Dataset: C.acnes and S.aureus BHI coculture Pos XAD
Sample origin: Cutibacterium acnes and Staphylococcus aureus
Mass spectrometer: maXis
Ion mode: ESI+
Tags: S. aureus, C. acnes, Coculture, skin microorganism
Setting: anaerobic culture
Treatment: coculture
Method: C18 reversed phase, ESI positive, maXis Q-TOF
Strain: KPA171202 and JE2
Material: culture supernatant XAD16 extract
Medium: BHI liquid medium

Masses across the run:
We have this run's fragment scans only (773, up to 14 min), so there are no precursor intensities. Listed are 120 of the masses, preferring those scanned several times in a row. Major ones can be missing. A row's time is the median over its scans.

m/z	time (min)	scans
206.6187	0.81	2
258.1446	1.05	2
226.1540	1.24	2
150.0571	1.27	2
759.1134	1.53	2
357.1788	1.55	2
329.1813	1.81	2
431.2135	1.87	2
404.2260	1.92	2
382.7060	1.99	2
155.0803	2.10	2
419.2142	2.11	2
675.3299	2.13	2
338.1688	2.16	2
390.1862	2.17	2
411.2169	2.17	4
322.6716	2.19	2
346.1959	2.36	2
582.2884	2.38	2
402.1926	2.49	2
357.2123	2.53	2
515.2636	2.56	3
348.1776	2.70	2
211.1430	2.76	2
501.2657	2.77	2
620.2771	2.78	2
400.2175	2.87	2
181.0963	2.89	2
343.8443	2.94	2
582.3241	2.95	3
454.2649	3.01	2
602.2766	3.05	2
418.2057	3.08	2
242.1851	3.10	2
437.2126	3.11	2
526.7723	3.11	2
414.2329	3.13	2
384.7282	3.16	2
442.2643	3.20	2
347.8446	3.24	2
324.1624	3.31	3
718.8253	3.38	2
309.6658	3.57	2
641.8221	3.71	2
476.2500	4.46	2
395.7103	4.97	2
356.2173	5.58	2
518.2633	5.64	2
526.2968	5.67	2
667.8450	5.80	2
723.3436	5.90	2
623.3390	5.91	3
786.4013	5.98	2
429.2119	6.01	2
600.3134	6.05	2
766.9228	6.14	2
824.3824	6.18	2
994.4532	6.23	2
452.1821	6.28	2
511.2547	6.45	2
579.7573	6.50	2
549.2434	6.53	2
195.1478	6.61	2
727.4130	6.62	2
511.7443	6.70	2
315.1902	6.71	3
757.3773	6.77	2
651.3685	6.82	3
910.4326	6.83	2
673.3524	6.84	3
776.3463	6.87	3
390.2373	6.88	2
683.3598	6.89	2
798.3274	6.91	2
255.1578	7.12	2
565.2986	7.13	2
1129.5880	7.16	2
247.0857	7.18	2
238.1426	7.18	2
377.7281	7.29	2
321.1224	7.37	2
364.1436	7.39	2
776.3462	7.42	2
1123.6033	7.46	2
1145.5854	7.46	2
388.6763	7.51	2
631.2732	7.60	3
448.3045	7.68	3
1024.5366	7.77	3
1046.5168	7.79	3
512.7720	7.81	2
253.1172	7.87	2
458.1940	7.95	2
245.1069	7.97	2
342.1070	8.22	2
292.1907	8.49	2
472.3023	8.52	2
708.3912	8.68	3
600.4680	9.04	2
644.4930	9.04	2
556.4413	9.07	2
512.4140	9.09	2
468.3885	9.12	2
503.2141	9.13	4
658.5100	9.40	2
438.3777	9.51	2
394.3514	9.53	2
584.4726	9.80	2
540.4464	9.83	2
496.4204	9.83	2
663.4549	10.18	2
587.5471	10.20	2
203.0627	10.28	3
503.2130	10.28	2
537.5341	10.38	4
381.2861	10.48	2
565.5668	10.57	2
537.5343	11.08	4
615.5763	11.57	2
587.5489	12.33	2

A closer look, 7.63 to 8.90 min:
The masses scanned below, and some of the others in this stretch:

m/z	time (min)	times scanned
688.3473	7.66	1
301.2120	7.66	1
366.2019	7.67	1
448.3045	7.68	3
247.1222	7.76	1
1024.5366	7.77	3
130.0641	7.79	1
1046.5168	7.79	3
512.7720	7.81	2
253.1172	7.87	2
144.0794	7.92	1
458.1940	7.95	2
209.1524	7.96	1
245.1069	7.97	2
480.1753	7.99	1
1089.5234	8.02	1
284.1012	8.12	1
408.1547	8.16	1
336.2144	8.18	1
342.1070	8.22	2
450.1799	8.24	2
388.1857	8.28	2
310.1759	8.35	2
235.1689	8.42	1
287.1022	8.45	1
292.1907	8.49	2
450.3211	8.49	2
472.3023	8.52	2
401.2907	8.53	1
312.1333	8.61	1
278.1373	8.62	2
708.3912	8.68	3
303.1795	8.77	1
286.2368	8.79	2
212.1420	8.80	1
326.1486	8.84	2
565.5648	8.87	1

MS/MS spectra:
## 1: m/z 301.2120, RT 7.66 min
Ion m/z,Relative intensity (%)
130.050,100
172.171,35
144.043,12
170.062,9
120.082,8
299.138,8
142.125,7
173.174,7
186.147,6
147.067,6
Ion formula C15H29N2O4+; adduct and structure open. This scan alone may not settle the call.

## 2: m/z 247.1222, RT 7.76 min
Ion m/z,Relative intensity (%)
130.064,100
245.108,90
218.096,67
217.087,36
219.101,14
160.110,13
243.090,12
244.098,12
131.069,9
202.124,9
Formula: undetermined. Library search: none.

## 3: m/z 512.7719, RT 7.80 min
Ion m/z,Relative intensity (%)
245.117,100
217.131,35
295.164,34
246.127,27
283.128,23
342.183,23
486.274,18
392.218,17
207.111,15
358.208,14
Formula: undetermined. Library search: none.

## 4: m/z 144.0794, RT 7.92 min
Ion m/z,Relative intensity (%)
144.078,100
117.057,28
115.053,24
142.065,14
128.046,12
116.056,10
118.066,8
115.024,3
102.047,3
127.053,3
Fragments with one fitting formula: 127.053 C10H7+, 115.053 C9H7+. Formula: undetermined. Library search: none.

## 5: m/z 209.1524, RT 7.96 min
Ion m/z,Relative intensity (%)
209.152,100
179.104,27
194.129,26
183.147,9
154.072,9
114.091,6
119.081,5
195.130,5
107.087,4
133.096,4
Best ion formula, uncertain: C13H21O2+.

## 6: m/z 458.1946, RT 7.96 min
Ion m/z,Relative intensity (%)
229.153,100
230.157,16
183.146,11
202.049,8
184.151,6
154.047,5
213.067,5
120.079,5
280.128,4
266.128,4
Best ion formula, uncertain: C20H32N3O7S+.
Fragment ions:
  m/z 120.079 C8H10N+
  m/z 202.049 C11H8NO3+
  m/z 229.153 C11H21N2O3+

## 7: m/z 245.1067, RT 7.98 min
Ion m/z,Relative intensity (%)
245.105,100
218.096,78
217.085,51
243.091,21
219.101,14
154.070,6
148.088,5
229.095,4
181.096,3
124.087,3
Ion formula C17H13N2+; adduct and structure open. This scan alone may not settle the call.

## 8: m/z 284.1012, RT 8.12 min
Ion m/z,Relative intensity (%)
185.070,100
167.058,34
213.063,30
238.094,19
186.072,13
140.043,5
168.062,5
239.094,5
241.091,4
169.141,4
Likely formula C15H13N3O3 ([M+H]+, ion C15H14N3O3+). This scan alone may not settle the call.
Fragment ions:
  m/z 140.043 C5H6N3O2+ (C10H8O lost)
  m/z 167.058 C11H7N2+ (C4H7NO3 lost)
  m/z 185.070 C11H9N2O+ (C4H5NO2 lost)
  m/z 213.063 C12H9N2O2+ (C3H5NO lost)
Ranked candidates for C15H13N3O3 [M+H]+:
  2-(9H-pyrido[3,4-b]indole-3-carbonylamino)propanoic acid, CC(NC(=O)c1cc2c(cn1)[nH]c1ccccc12)C(=O)O 21%
  CC(NC(=O)c1nccc2c1[nH]c1ccccc12)C(=O)O (in silico) 11%
  something else 68%

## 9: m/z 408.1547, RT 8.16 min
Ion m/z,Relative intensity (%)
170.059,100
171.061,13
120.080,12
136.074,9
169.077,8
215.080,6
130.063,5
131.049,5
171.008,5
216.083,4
Likely formula C22H21N3O5 ([M+H]+, ion C22H22N3O5+). This scan alone may not settle the call.
Fragment ions:
  m/z 120.080 C8H10N+
  m/z 131.049 C9H7O+
  m/z 136.074 C8H10NO+
  m/z 170.059 C11H8NO+
  m/z 215.080 C12H11N2O2+ (C10H11NO3 lost)

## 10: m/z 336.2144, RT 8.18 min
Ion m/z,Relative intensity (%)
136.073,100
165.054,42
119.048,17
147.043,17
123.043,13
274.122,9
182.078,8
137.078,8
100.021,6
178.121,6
Ion formula C19H30NO4+; adduct and structure open.

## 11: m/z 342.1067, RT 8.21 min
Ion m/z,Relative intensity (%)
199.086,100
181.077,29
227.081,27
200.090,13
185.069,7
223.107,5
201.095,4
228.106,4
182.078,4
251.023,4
Likely formula C17H15N3O5 ([M+H]+, ion C17H16N3O5+). This scan alone may not settle the call.
Fragment ions:
  m/z 185.069 C11H9N2O+ (C6H7NO4 lost)
  m/z 199.086 C12H11N2O+ (C5H5NO4 lost)
  m/z 227.081 C13H11N2O2+ (C4H5NO3 lost)
Ranked candidates for C17H15N3O5 [M+H]+:
  Cc1nc(C(=O)NC(CC(=O)O)C(=O)O)cc2c1[nH]c1ccccc12 (in silico) 17%
  something else 83%

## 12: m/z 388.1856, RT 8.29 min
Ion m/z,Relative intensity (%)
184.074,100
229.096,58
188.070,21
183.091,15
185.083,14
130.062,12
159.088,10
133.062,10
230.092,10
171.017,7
Ranked ion formulas (unconfirmed): C16H32NNaO6P+, score 0.08. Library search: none.

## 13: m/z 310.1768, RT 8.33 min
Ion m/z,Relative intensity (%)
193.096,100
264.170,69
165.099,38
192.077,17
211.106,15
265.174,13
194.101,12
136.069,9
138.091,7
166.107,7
Best ion formula, uncertain: C15H24N3O4+.
Fragment ions:
  m/z 138.091 C8H12NO+ (C7H12N2O3 lost)
  m/z 166.107 C6H16NO4+ (C9H8N2 lost)
  m/z 192.077 C11H12O3+•
  m/z 193.096 C10H13N2O2+ (C5H11NO2 lost)
  m/z 211.106 C10H15N2O3+ (C5H9NO lost)

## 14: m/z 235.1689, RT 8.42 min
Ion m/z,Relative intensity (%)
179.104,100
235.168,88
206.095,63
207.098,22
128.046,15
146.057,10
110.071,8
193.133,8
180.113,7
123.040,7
Likely 3,5-Ditert-butyl-4-hydroxybenzaldehyde, CC(C)(C)c1cc(C=O)cc(C(C)(C)C)c1O (C15H22O2, [M+H]+).

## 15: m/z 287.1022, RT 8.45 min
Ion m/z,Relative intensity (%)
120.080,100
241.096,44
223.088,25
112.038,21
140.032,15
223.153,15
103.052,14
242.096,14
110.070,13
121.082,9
Likely formula C15H14N2O4 ([M+H]+, ion C15H15N2O4+). This scan alone may not settle the call.
Fragment ions:
  m/z 112.038 C5H6NO2+ (C10H9NO2 lost)
  m/z 120.080 C8H10N+ (C7H5NO4 lost)
  m/z 241.096 C14H13N2O2+ (CH2O2 lost)

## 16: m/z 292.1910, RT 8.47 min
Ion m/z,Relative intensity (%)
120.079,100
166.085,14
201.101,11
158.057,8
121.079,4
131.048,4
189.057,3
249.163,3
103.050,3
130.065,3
[M+H]+ of C17H25NO3; a weak lead is Phe-C8:0, CCCCCCCC(=O)NC(Cc1ccccc1)C(=O)O or something close to it. This scan alone may not settle the call.
Fragment ions:
  m/z 120.079 C8H10N+ (C9H16O3 lost)
  m/z 131.048 C9H7O+ (C8H19NO2 lost)
  m/z 166.085 C9H12NO2+ (C8H14O lost)
Ranked candidates for C17H25NO3 [M+H]+:
  Phe-C8:0, CCCCCCCC(=O)NC(Cc1ccccc1)C(=O)O 38%
  2-(5,5-dimethylhexanoylamino)-3-phenylpropanoic acid, CC(C)(C)CCCC(=O)NC(Cc1ccccc1)C(=O)O 3%
  CCCC(C)CCC(=O)NC(Cc1ccccc1)C(=O)O (in silico) 3%
  something else 56%

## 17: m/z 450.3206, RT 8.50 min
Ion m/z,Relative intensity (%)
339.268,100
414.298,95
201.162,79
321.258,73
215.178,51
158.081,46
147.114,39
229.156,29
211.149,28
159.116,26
Glycoursodeoxycholic acid, CC(CCC(=O)NCC(=O)O)C1CCC2C3C(O)CC4CC(O)CCC4(C)C3CCC12C or a close isomer (C26H43NO5, [M+H]+). Class: Steroids and steroid derivatives.
Fragment ions:
  m/z 158.081 C7H12NO3+
  m/z 159.116 C12H15+
  m/z 201.162 C15H21+
  m/z 215.178 C16H23+
  m/z 229.156 C16H21O+
  m/z 339.268 C24H35O+
  m/z 414.298 C26H40NO3+ (2 H2O lost)
Ranked candidates for C26H43NO5 [M+H]+:
  Glycoursodeoxycholic acid, CC(CCC(=O)NCC(=O)O)C1CCC2C3C(O)CC4CC(O)CCC4(C)C3CCC12C 41%
  glycodeoxycholic acid, CC(CCC(=O)NCC(=O)O)C1CCC2C3CCC4CC(O)CCC4(C)C3CC(O)C12C 3%
  something else 56%

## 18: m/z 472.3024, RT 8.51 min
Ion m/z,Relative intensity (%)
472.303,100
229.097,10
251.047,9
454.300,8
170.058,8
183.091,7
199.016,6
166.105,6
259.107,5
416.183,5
Comes out with scan 17, and together they fit one molecule, C26H43NO5, as [M+H]+ there and [M+Na]+ here. The ion is then C26H43NNaO5+.

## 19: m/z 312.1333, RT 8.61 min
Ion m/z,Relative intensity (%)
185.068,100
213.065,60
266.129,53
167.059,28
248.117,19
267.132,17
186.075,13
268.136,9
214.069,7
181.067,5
Ion formula C17H18N3O3+; adduct and structure open. This scan alone may not settle the call.

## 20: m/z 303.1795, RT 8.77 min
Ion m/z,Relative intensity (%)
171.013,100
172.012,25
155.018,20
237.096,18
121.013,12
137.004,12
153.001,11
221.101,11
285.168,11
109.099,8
Losses from the precursor: H2O to 285.168. Formula: undetermined. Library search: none.

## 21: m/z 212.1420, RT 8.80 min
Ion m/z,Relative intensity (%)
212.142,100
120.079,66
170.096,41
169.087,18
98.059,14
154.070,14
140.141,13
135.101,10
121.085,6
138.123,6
Ion formula C15H18N+; adduct and structure open. This scan alone may not settle the call.

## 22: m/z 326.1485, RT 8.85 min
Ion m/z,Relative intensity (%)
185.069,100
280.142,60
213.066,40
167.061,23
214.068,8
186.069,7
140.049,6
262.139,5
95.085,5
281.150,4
Likely formula C18H19N3O3 ([M+H]+, ion C18H20N3O3+). This scan alone may not settle the call.
Fragment ions:
  m/z 95.085 C7H11+
  m/z 140.049 C10H6N+ (C8H14N2O3 lost)
  m/z 185.069 C11H9N2O+ (C7H11NO2 lost)
  m/z 280.142 C17H18N3O+ (CH2O2 lost)
Ranked candidates for C18H19N3O3 [M+H]+:
  CCC(C)C(NC(=O)c1cc2c(cn1)[nH]c1ccccc12)C(=O)O 10%
  CCC(C)C(NC(=O)c1nccc2c1[nH]c1ccccc12)C(=O)O (in silico) 9%
  CC(C)CC(NC(=O)c1cc2c(cn1)[nH]c1ccccc12)C(=O)O 4%
  something else 77%

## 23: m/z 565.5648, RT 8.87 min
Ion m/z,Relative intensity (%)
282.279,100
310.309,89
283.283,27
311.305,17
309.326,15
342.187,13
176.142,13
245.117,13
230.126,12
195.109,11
Best ion formula, uncertain: C36H73N2O2+.
Fragment ions:
  m/z 176.142 C12H18N+
  m/z 282.279 C18H36NO+
  m/z 309.326 C20H41N2+
  m/z 310.309 C20H40NO+
  m/z 311.305 C19H39N2O+
Ranked candidates for C36H72N2O2 [M+H]+:
  N-[2-(hexadecanoylamino)ethyl]octadecanamide, CCCCCCCCCCCCCCCCCC(=O)NCCNC(=O)CCCCCCCCCCCCCCC 29%
  N-[4-(hexadecanoylamino)butyl]hexadecanamide, CCCCCCCCCCCCCCCC(=O)NCCCCNC(=O)CCCCCCCCCCCCCCC 7%
  something else 64%

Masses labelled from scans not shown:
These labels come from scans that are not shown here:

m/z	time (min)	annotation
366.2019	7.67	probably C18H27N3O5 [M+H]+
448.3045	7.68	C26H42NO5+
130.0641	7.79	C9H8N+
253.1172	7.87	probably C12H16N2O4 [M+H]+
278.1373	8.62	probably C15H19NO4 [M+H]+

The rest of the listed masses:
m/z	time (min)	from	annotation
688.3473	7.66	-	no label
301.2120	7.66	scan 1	probably C15H29N2O4+
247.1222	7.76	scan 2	no label
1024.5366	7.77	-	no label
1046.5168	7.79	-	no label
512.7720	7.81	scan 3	no label
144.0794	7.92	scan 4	no label
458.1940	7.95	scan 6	tentatively C20H32N3O7S+
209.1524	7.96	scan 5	tentatively C13H21O2+
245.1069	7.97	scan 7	probably C17H13N2+
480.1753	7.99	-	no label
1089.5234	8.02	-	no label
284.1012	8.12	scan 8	probably C15H13N3O3 [M+H]+
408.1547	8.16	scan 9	probably C22H21N3O5 [M+H]+
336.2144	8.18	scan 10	probably C19H30NO4+
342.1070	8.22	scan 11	probably C17H15N3O5 [M+H]+
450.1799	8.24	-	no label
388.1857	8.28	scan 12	no label
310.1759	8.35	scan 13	tentatively C15H24N3O4+
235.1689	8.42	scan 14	likely 3,5-Ditert-butyl-4-hydroxybenzaldehyde, C15H22O2 [M+H]+, usually a lab contaminant
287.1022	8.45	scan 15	probably C15H14N2O4 [M+H]+
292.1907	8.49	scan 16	tentatively Phe-C8:0 or an isomer, C17H25NO3 [M+H]+
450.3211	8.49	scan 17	Glycoursodeoxycholic acid or an isomer, C26H43NO5 [M+H]+
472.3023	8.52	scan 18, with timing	probably [M+Na]+ of the molecule that gives 450.3211 (Glycoursodeoxycholic acid or an isomer)
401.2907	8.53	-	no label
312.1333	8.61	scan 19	probably C17H18N3O3+
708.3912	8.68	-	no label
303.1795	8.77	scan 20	no label
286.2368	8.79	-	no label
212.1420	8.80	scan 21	probably C15H18N+
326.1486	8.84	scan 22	probably C18H19N3O3 [M+H]+
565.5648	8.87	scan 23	tentatively C36H73N2O2+

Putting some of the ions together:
- At 8.49 min, 2 masses probably come from one molecule, Glycoursodeoxycholic acid or an isomer (C26H43NO5): 450.3211 [M+H]+ and 472.3023 [M+Na]+.